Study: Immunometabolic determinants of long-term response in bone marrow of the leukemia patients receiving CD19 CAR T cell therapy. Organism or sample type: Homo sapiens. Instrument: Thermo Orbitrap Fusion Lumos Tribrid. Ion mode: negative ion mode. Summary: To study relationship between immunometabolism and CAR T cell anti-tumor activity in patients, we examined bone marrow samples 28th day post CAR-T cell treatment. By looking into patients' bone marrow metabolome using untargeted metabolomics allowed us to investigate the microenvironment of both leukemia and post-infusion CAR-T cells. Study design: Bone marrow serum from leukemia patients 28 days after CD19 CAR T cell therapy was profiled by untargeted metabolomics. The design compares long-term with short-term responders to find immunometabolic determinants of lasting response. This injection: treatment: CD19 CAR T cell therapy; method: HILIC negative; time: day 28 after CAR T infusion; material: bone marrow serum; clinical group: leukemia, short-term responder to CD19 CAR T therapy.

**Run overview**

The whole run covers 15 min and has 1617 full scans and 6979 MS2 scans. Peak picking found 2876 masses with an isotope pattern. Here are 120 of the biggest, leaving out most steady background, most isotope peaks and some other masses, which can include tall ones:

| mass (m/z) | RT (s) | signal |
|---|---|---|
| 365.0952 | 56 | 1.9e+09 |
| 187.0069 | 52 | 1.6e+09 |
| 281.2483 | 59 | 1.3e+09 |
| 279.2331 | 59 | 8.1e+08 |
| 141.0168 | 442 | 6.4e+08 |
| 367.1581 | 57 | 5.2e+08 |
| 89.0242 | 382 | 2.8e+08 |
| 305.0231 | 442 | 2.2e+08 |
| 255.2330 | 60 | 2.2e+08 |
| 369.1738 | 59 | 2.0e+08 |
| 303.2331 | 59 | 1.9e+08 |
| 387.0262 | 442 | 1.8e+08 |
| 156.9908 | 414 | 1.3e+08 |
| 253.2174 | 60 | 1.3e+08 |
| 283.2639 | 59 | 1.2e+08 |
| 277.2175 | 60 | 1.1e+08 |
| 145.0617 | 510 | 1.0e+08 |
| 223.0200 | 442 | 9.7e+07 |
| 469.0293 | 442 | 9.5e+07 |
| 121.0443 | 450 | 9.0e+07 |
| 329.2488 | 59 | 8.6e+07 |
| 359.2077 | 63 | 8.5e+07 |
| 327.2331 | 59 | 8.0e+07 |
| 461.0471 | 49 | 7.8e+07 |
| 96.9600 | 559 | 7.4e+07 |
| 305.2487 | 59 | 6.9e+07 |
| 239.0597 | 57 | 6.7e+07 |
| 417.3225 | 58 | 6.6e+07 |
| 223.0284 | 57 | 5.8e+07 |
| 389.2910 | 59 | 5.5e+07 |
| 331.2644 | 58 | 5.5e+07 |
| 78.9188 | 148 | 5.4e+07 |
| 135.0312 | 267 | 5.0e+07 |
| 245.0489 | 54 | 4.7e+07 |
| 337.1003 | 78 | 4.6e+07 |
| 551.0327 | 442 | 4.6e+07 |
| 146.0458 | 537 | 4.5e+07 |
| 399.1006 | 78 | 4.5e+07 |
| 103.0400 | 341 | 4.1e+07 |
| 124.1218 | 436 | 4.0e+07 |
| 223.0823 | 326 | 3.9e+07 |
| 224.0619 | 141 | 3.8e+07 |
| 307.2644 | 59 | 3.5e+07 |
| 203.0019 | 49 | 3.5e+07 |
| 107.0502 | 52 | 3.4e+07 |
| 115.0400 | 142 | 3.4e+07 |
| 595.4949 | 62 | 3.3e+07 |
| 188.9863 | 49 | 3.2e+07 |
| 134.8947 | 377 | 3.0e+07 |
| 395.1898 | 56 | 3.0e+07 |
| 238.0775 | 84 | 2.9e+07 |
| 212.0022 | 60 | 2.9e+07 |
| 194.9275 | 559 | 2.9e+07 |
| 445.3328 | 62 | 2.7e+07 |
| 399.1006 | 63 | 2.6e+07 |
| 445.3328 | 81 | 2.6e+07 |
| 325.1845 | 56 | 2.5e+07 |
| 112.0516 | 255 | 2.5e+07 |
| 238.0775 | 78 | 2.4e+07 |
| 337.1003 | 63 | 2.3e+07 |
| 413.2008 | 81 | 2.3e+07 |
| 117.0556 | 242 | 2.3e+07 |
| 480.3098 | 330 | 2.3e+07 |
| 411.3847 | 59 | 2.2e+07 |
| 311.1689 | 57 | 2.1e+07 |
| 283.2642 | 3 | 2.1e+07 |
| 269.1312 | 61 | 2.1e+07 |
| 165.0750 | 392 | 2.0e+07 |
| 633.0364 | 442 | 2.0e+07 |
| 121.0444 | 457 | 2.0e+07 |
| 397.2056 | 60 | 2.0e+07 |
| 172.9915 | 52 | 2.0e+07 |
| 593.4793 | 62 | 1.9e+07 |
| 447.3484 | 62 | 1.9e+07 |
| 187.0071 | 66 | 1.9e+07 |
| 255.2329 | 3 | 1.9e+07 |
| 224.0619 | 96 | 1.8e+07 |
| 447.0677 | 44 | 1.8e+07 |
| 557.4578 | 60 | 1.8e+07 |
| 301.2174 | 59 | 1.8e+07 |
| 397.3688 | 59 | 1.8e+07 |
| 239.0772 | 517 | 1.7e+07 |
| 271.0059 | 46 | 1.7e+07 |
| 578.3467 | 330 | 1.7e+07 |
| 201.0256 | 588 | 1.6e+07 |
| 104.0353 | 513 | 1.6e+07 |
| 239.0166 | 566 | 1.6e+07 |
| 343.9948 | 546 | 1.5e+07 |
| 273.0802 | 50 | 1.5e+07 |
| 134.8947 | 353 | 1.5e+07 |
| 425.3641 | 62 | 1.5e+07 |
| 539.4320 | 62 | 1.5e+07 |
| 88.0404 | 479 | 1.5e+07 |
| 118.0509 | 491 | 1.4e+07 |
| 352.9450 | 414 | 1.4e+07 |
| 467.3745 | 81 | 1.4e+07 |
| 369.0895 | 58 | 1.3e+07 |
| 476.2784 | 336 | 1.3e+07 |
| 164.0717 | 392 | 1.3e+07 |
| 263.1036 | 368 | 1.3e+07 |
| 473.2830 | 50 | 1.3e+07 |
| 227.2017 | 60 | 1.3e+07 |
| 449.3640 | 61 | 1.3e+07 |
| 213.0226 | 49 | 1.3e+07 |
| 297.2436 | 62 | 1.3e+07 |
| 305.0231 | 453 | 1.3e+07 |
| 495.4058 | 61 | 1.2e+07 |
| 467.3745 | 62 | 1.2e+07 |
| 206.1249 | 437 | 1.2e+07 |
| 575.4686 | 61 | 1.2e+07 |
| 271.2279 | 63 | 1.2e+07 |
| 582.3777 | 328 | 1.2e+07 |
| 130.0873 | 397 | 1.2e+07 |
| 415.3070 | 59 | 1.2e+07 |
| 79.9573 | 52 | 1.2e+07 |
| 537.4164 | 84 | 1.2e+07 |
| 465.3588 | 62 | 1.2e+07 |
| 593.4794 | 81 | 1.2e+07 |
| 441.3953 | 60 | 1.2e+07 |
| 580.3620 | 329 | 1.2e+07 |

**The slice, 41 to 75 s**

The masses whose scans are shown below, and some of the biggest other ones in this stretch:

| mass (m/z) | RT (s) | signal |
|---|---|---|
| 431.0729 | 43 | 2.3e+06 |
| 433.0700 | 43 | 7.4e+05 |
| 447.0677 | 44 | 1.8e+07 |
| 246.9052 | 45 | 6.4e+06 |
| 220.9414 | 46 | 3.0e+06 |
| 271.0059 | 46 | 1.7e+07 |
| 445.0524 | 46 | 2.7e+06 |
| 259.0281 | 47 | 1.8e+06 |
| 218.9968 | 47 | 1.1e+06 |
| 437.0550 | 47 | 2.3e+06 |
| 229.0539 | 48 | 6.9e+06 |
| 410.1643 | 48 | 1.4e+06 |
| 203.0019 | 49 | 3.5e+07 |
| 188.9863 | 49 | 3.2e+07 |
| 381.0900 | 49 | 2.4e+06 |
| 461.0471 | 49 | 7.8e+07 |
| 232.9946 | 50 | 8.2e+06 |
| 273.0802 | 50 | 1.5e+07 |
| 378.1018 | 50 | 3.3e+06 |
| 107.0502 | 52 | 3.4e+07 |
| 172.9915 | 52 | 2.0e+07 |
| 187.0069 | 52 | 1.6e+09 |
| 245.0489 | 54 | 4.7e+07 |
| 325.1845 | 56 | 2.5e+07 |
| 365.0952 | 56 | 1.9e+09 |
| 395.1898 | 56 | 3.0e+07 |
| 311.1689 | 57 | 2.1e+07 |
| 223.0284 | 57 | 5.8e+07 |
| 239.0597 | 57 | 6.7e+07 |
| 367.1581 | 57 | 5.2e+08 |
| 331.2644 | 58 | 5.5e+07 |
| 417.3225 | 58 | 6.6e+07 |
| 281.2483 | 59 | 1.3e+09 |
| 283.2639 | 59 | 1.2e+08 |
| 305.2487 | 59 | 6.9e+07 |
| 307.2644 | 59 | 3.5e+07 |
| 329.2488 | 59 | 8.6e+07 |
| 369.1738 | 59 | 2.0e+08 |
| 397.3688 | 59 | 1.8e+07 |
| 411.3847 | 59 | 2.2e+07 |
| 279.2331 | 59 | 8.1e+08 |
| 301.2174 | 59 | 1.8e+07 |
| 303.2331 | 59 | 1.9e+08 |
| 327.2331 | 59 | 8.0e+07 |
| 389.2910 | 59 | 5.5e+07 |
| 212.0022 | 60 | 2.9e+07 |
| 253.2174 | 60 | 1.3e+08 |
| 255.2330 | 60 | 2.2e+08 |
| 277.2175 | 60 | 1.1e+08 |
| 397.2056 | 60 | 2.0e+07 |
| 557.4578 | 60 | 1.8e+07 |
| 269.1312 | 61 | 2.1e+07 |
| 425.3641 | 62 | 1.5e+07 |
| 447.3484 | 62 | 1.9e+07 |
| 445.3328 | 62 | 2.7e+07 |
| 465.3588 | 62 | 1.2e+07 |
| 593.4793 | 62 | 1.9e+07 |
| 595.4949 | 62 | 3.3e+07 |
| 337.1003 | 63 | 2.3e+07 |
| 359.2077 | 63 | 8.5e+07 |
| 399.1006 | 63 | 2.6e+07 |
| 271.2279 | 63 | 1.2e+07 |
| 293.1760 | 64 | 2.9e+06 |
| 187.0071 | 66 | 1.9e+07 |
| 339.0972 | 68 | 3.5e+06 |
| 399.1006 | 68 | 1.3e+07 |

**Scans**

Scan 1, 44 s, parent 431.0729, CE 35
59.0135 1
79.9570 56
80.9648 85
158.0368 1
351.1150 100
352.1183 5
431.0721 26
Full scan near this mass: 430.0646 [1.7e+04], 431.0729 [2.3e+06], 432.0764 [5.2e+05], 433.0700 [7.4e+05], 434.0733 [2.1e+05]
Losses from the precursor: SO3 to 351.1150. Candidate ion formulas, none certain: C22H20ClO5S-, score 0.26; C20H19N2O5S2-, score 0.09.

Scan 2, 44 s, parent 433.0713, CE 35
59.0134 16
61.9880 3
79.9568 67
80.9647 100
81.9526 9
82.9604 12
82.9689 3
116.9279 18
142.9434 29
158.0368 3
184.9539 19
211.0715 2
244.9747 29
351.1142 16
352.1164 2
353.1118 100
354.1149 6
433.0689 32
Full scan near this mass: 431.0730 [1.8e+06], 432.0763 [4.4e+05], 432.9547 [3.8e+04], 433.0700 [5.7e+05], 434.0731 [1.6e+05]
Likely inorganic or metal-containing ion.

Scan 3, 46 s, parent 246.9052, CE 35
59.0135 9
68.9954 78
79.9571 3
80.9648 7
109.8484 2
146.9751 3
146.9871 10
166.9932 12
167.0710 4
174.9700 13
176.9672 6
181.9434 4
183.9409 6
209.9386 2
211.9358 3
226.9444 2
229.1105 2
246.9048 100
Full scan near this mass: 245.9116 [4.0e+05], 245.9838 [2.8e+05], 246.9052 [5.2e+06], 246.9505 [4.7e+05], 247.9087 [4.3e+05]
Composition C8Cl3N2O-; not identified further. What was isolated is the M+2 isotope of that ion.

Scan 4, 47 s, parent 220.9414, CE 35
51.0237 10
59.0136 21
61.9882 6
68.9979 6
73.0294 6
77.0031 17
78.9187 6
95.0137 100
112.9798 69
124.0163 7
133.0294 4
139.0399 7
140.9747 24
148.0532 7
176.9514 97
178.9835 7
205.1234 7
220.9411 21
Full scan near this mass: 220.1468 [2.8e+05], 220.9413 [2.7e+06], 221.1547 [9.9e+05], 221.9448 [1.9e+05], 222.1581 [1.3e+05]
Peaks explained: 176.9514 C6H3Cl2O2-, 112.9798 C5H2ClO-, 95.0137 C5H3O2-, 51.0237 C4H3-. C7H3Cl2O4-; most likely C7H4Cl2O4 as [M-H]-. No structure assigned.
Candidates for C7H4Cl2O4 [M-H]-, with the chance of each: 3,5-dichloro-2,6-dihydroxybenzoic acid, O=C(O)c1c(O)c(Cl)cc(Cl)c1O (0.20); 3,5-dichloro-2,4-dihydroxybenzoic acid, O=C(O)c1cc(Cl)c(O)c(Cl)c1O (0.07); 3,4-dichloro-2,5-dihydroxybenzoic acid, O=C(O)c1cc(O)c(Cl)c(Cl)c1O (0.04); something else (0.69)

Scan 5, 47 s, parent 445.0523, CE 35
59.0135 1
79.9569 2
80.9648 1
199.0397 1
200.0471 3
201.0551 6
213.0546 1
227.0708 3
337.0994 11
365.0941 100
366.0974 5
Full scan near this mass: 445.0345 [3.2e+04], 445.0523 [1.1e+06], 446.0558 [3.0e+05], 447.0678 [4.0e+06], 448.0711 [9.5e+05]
Losses from the precursor: SO3 to 365.0941. Candidate ion formulas, none certain: C22H18ClO6S-, score 0.18; C20H17N2O6S2-, score 0.09.

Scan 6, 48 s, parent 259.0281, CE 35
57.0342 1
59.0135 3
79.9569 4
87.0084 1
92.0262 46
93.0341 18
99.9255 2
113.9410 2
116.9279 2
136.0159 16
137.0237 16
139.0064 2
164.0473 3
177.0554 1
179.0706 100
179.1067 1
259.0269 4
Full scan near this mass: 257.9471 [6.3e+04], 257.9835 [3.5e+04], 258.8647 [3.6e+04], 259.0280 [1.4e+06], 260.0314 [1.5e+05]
Losses from the precursor: SO3 to 179.0706. Fragment formulas: 179.0706 C10H11O3-, 93.0341 C6H5O-. [M-H]- of C10H12O6S; a weak lead is propyl 4-hydroxybenzoate sulfate, CCCOC(=O)c1ccc(OS(=O)(=O)O)cc1 or something close to it.
Candidates for C10H12O6S [M-H]-, with the chance of each: propyl 4-hydroxybenzoate sulfate, CCCOC(=O)c1ccc(OS(=O)(=O)O)cc1 (0.44); something else (0.56)

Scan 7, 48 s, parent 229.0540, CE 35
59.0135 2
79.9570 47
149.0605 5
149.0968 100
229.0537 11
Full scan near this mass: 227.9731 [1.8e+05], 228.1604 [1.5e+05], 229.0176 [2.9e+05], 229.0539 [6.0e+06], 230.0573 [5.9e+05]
Fragment formulas: 149.0968 C10H13O-, 149.0605 C9H9O2-. C10H13O4S-; most likely C10H14O4S as [M-H]-. No structure assigned. Likely class: Organic sulfuric acids and derivatives.
Candidates for C10H14O4S [M-H]-, with the chance of each: thymol sulfate, Cc1ccc(C(C)C)c(OS(=O)(=O)O)c1 (0.10); (2-methyl-5-propan-2-ylphenyl) hydrogen sulfate, Cc1ccc(C(C)C)cc1OS(=O)(=O)O (0.09); something else (0.81)

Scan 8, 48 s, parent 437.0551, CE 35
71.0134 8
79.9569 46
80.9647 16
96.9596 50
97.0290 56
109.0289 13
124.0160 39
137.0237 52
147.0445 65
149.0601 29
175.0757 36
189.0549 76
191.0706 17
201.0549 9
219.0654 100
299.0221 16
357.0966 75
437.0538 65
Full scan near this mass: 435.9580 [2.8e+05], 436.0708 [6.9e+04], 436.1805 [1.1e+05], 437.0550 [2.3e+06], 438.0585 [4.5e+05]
C19H17O10S-; most likely C19H18O10S as [M-H]-. No structure assigned.

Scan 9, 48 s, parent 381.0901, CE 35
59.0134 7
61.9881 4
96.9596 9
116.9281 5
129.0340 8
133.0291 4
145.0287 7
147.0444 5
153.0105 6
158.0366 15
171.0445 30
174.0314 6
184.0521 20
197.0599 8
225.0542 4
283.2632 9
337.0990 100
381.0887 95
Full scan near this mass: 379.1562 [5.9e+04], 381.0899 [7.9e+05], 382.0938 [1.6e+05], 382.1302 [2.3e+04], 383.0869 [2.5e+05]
Losses from the precursor: CO2 to 337.0990. Candidate ion formulas, none certain: C22H18ClO4-, score 0.62. Top candidate: [M-H]- of C22H19ClO4. Under C22H18ClO4-: fragment formulas: 337.0990 C21H18ClO2-, 171.0445 C11H7O2-.

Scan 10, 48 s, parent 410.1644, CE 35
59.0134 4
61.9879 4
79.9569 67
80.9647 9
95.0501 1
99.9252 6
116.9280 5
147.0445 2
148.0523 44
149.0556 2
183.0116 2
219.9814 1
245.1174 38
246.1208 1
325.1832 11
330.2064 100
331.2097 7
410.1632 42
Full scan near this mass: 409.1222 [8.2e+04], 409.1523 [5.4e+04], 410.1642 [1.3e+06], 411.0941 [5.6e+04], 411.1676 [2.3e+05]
Fragments: 330.2064 C20H28NO3-, 245.1174 C15H17O3-, 80.9647 HO3S-. Formula C20H29NO6S ([M-H]-), rings plus double bonds: 7. No structure assigned.

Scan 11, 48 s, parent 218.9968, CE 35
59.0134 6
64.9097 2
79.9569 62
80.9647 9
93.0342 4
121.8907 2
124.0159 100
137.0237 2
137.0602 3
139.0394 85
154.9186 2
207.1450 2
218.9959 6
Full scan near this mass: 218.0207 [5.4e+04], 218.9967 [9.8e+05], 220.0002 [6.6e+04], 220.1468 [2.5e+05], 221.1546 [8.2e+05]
C7H7O6S-; most likely C7H8O6S as [M-H]-. No structure assigned. Likely class: Organic sulfuric acids and derivatives.
Candidates for C7H8O6S [M-H]-, with the chance of each: (4-hydroxy-2-methoxyphenyl) hydrogen sulfate, COc1cc(O)ccc1OS(=O)(=O)O (0.16); COc1cc(OS(=O)(=O)O)ccc1O (in silico) (0.07); 2-methylpyrogallol sulfate, COc1c(O)cccc1OS(=O)(=O)O (0.06); something else (0.71)

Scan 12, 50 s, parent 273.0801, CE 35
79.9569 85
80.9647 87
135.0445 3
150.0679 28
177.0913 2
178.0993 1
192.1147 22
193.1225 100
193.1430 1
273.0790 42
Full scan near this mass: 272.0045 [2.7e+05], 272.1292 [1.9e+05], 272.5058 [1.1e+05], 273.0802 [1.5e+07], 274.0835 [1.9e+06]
Peaks explained: 193.1225 C12H17O2-, 80.9647 HO3S-. C12H17O5S-; most likely C12H18O5S as [M-H]-. No structure assigned. Likely class: Organic sulfuric acids and derivatives.
Candidates for C12H18O5S [M-H]-, with the chance of each: [4-hydroxy-3,5-di(propan-2-yl)phenyl] hydrogen sulfate, CC(C)c1cc(OS(=O)(=O)O)cc(C(C)C)c1O (0.09); CC(C)c1cc(OS(=O)(=O)O)c(C(C)C)cc1O (in silico) (0.05); CC(C)c1cc(O)cc(C(C)C)c1OS(=O)(=O)O (in silico) (0.03); something else (0.83)

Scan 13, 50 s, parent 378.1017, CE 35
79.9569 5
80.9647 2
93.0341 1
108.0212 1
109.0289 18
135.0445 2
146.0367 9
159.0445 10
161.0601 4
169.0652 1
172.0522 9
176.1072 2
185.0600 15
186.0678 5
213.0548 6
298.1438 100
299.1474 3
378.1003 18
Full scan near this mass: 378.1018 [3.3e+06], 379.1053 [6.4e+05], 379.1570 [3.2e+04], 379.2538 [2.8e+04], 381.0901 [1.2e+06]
Fragment formulas: 298.1438 C18H20NO3-, 185.0600 C12H9O2-, 159.0445 C10H7O2-, 109.0289 C6H5O2-. C18H20NO6S-; most likely C18H21NO6S as [M-H]-. No structure assigned.

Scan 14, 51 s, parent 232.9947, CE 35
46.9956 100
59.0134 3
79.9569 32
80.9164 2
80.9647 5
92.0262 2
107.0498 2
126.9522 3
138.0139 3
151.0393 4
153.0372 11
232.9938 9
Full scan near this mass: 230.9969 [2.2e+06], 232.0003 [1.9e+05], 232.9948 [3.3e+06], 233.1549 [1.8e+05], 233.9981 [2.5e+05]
Assigned ions: 153.0372 C8H9OS-, 151.0393 C8H7O3-, 80.9647 HO3S-, 46.9956 CH3S-. C8H9O4S2-; most likely C8H10O4S2 as [M-H]-. No structure assigned. Likely class: Organic sulfuric acids and derivatives.
Candidates for C8H10O4S2 [M-H]-, with the chance of each: CSCc1ccc(OS(=O)(=O)O)cc1 (in silico) (0.06); CSCc1ccccc1OS(=O)(=O)O (in silico) (0.06); something else (0.88)

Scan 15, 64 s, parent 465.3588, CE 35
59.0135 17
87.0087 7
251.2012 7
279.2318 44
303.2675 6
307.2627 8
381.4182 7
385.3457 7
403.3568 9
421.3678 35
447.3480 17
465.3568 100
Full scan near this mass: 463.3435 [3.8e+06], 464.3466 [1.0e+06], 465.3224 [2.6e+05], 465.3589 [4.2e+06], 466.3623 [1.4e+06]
Assigned ions: 421.3678 C27H49O3-, 279.2318 C18H31O2-, 59.0135 C2H3O2-. Composition C28H49O5-; not identified further.

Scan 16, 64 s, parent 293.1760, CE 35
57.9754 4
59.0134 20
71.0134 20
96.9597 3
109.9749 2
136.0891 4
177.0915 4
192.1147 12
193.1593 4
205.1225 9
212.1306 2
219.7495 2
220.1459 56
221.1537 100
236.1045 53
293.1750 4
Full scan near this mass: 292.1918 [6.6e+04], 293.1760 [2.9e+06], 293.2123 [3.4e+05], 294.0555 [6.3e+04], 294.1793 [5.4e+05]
Fragments: 221.1537 C14H21O2-, 71.0134 C3H3O2-, 59.0134 C2H3O2-. Composition C17H25O4-; not identified further. Likely class: Prenol lipids.

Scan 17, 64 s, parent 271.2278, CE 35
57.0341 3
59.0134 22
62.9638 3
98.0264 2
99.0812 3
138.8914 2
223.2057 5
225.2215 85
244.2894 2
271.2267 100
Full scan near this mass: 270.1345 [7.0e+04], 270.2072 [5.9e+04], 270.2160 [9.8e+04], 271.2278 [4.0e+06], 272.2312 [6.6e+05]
Assigned ions: 225.2215 C15H29O-, 223.2057 C15H27O-, 59.0134 C2H3O2-. Composition C16H31O3-; not identified further.

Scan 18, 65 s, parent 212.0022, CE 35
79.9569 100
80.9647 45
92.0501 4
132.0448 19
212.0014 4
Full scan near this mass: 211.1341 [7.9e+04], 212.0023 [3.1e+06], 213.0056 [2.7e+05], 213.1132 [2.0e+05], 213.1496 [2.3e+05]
Assigned ions: 132.0448 C8H6NO-, 80.9647 HO3S-. C8H6NO4S-; most likely C8H7NO4S as [M-H]-. No structure assigned.

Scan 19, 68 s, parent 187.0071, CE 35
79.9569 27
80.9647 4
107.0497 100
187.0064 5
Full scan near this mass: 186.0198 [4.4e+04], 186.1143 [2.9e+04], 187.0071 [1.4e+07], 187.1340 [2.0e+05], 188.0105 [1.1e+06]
Fragment formulas: 107.0497 C7H7O-, 80.9647 HO3S-. C7H7O4S-; most likely C7H8O4S as [M-H]-. No structure assigned. Likely class: Organic sulfuric acids and derivatives.
Candidates for C7H8O4S [M-H]-, with the chance of each: p-Cresol sulfate, Cc1ccc(OS(=O)(=O)O)cc1 (0.47); o-cresol sulfate, Cc1ccccc1OS(=O)(=O)O (0.05); something else (0.48)

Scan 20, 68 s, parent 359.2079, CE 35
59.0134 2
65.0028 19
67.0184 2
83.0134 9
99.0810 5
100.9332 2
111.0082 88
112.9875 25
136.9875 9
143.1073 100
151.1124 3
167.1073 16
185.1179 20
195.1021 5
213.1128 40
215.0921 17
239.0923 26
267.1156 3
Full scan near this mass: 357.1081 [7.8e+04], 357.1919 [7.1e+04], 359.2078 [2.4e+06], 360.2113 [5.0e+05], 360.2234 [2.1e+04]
Assigned ions: 213.1128 C11H17O4-, 143.1073 C8H15O2-, 111.0082 C5H3O3-. C18H31O7-; most likely C18H32O7 as [M-H]-. No structure assigned. Likely class: Carboxylic acids and derivatives.
Candidates for C18H32O7 [M-H]-, with the chance of each: CCCCCCOC(=O)CC(O)(CC(=O)OCCCCCC)C(=O)O (0.57); 5-hexoxy-3-hexoxycarbonyl-3-hydroxy-5-oxopentanoic acid, CCCCCCOC(=O)CC(O)(CC(=O)O)C(=O)OCCCCCC (0.06); something else (0.37)

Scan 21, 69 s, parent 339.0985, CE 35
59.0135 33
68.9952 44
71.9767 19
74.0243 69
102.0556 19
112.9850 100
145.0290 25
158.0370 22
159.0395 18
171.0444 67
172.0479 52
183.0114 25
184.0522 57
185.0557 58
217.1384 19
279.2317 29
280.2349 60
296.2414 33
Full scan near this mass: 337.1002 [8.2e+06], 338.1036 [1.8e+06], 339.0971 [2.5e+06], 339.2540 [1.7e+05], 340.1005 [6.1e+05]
Fragments with one fitting formula: 102.0556 C4H8NO2-, 74.0243 C2H4NO2-, 59.0135 C2H3O2-.

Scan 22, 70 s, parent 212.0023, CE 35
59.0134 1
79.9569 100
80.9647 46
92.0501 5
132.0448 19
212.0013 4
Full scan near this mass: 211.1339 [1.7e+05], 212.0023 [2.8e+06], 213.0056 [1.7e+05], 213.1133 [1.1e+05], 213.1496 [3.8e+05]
Fragments: 132.0448 C8H6NO-, 92.0501 C6H6N-, 80.9647 HO3S-. C8H6NO4S-; most likely C8H7NO4S as [M-H]-. No structure assigned. Likely class: Organic sulfuric acids and derivatives.

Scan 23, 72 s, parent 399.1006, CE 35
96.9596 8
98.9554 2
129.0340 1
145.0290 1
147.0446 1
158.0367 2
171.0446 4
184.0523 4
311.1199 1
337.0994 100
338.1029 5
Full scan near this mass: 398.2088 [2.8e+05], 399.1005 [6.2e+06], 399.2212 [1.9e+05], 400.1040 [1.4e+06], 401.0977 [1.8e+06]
Candidate ion formulas, none certain: C22H20ClO5-, score 0.52. Top candidate: [M-H]- of C22H21ClO5. Under C22H20ClO5-: assigned ions: 337.0994 C21H18ClO2-, 171.0446 C11H7O2-.

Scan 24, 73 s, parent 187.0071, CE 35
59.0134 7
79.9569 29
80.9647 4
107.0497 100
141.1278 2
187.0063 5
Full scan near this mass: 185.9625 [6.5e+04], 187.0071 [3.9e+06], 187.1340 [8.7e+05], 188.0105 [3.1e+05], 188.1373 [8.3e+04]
Assigned product ions: 107.0497 C7H7O-, 59.0134 C2H3O2-. C7H7O4S-; most likely C7H8O4S as [M-H]-. No structure assigned. Likely class: Organic sulfuric acids and derivatives.
Candidates for C7H8O4S [M-H]-, with the chance of each: p-Cresol sulfate, Cc1ccc(OS(=O)(=O)O)cc1 (0.47); o-cresol sulfate, Cc1ccccc1OS(=O)(=O)O (0.05); something else (0.48)

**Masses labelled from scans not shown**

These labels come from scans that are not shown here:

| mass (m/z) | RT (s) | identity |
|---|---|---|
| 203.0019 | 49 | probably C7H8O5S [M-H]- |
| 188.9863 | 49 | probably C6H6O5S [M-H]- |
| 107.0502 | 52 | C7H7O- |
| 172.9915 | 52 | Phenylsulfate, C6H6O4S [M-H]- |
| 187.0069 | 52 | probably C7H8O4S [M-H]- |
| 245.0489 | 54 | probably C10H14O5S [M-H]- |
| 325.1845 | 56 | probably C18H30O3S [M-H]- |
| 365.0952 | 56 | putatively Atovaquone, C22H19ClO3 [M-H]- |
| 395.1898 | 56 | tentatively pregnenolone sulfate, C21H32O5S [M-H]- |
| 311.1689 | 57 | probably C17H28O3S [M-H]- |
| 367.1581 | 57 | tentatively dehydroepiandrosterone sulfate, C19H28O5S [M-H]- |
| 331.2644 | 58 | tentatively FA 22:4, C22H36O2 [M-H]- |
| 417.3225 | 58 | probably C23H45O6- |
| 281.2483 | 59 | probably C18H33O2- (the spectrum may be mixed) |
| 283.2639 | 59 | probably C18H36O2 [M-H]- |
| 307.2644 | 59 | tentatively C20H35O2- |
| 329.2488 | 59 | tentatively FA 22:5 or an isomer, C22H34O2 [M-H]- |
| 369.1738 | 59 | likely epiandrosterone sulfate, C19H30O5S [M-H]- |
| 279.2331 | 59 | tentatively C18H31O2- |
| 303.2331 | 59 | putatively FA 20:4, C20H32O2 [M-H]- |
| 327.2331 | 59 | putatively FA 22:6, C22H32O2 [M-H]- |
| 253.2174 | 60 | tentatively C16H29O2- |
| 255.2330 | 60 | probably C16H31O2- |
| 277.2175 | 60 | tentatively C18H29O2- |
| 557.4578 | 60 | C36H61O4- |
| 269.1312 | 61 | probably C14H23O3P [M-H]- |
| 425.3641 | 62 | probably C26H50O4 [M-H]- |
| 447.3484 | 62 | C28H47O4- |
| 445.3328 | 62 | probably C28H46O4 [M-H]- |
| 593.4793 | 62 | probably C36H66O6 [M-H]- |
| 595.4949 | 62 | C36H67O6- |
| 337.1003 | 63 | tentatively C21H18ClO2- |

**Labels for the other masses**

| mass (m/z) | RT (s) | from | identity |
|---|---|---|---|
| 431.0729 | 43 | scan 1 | not assigned |
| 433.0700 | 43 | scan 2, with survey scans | probably an isotope peak of 431.0729 |
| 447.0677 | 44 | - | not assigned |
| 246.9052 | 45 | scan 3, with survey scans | probably an isotope peak of 244.9082 |
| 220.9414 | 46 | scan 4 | probably C7H4Cl2O4 [M-H]- |
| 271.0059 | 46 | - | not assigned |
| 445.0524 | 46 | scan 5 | not assigned |
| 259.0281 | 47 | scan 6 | tentatively propyl 4-hydroxybenzoate sulfate or an isomer, C10H12O6S [M-H]- |
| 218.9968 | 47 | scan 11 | probably C7H8O6S [M-H]- |
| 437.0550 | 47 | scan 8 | probably C19H18O10S [M-H]- |
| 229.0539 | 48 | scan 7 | probably C10H14O4S [M-H]- |
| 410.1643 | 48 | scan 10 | probably C20H29NO6S [M-H]- |
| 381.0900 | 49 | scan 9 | not assigned |
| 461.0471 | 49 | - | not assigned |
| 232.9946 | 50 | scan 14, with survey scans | probably an isotope peak of 230.9968, and not the ion that its scan alone suggests |
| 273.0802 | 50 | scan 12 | probably C12H18O5S [M-H]- |
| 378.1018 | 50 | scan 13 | probably C18H21NO6S [M-H]- |
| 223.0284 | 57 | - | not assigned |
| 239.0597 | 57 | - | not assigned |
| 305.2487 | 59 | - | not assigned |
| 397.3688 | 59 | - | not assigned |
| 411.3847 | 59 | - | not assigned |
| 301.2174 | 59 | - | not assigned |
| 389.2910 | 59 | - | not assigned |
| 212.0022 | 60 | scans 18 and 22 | probably C8H7NO4S [M-H]- |
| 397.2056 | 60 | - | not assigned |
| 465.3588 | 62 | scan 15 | C28H49O5- |
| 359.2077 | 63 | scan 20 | probably C18H32O7 [M-H]- |
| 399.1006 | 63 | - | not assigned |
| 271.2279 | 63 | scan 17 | C16H31O3- |
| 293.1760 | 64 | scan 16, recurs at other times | C17H25O4- (perhaps background, or a peak's tail) |
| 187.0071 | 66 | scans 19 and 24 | probably C7H8O4S [M-H]- |
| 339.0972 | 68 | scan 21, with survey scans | probably an isotope peak of 337.1002 |
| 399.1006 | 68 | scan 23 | not assigned |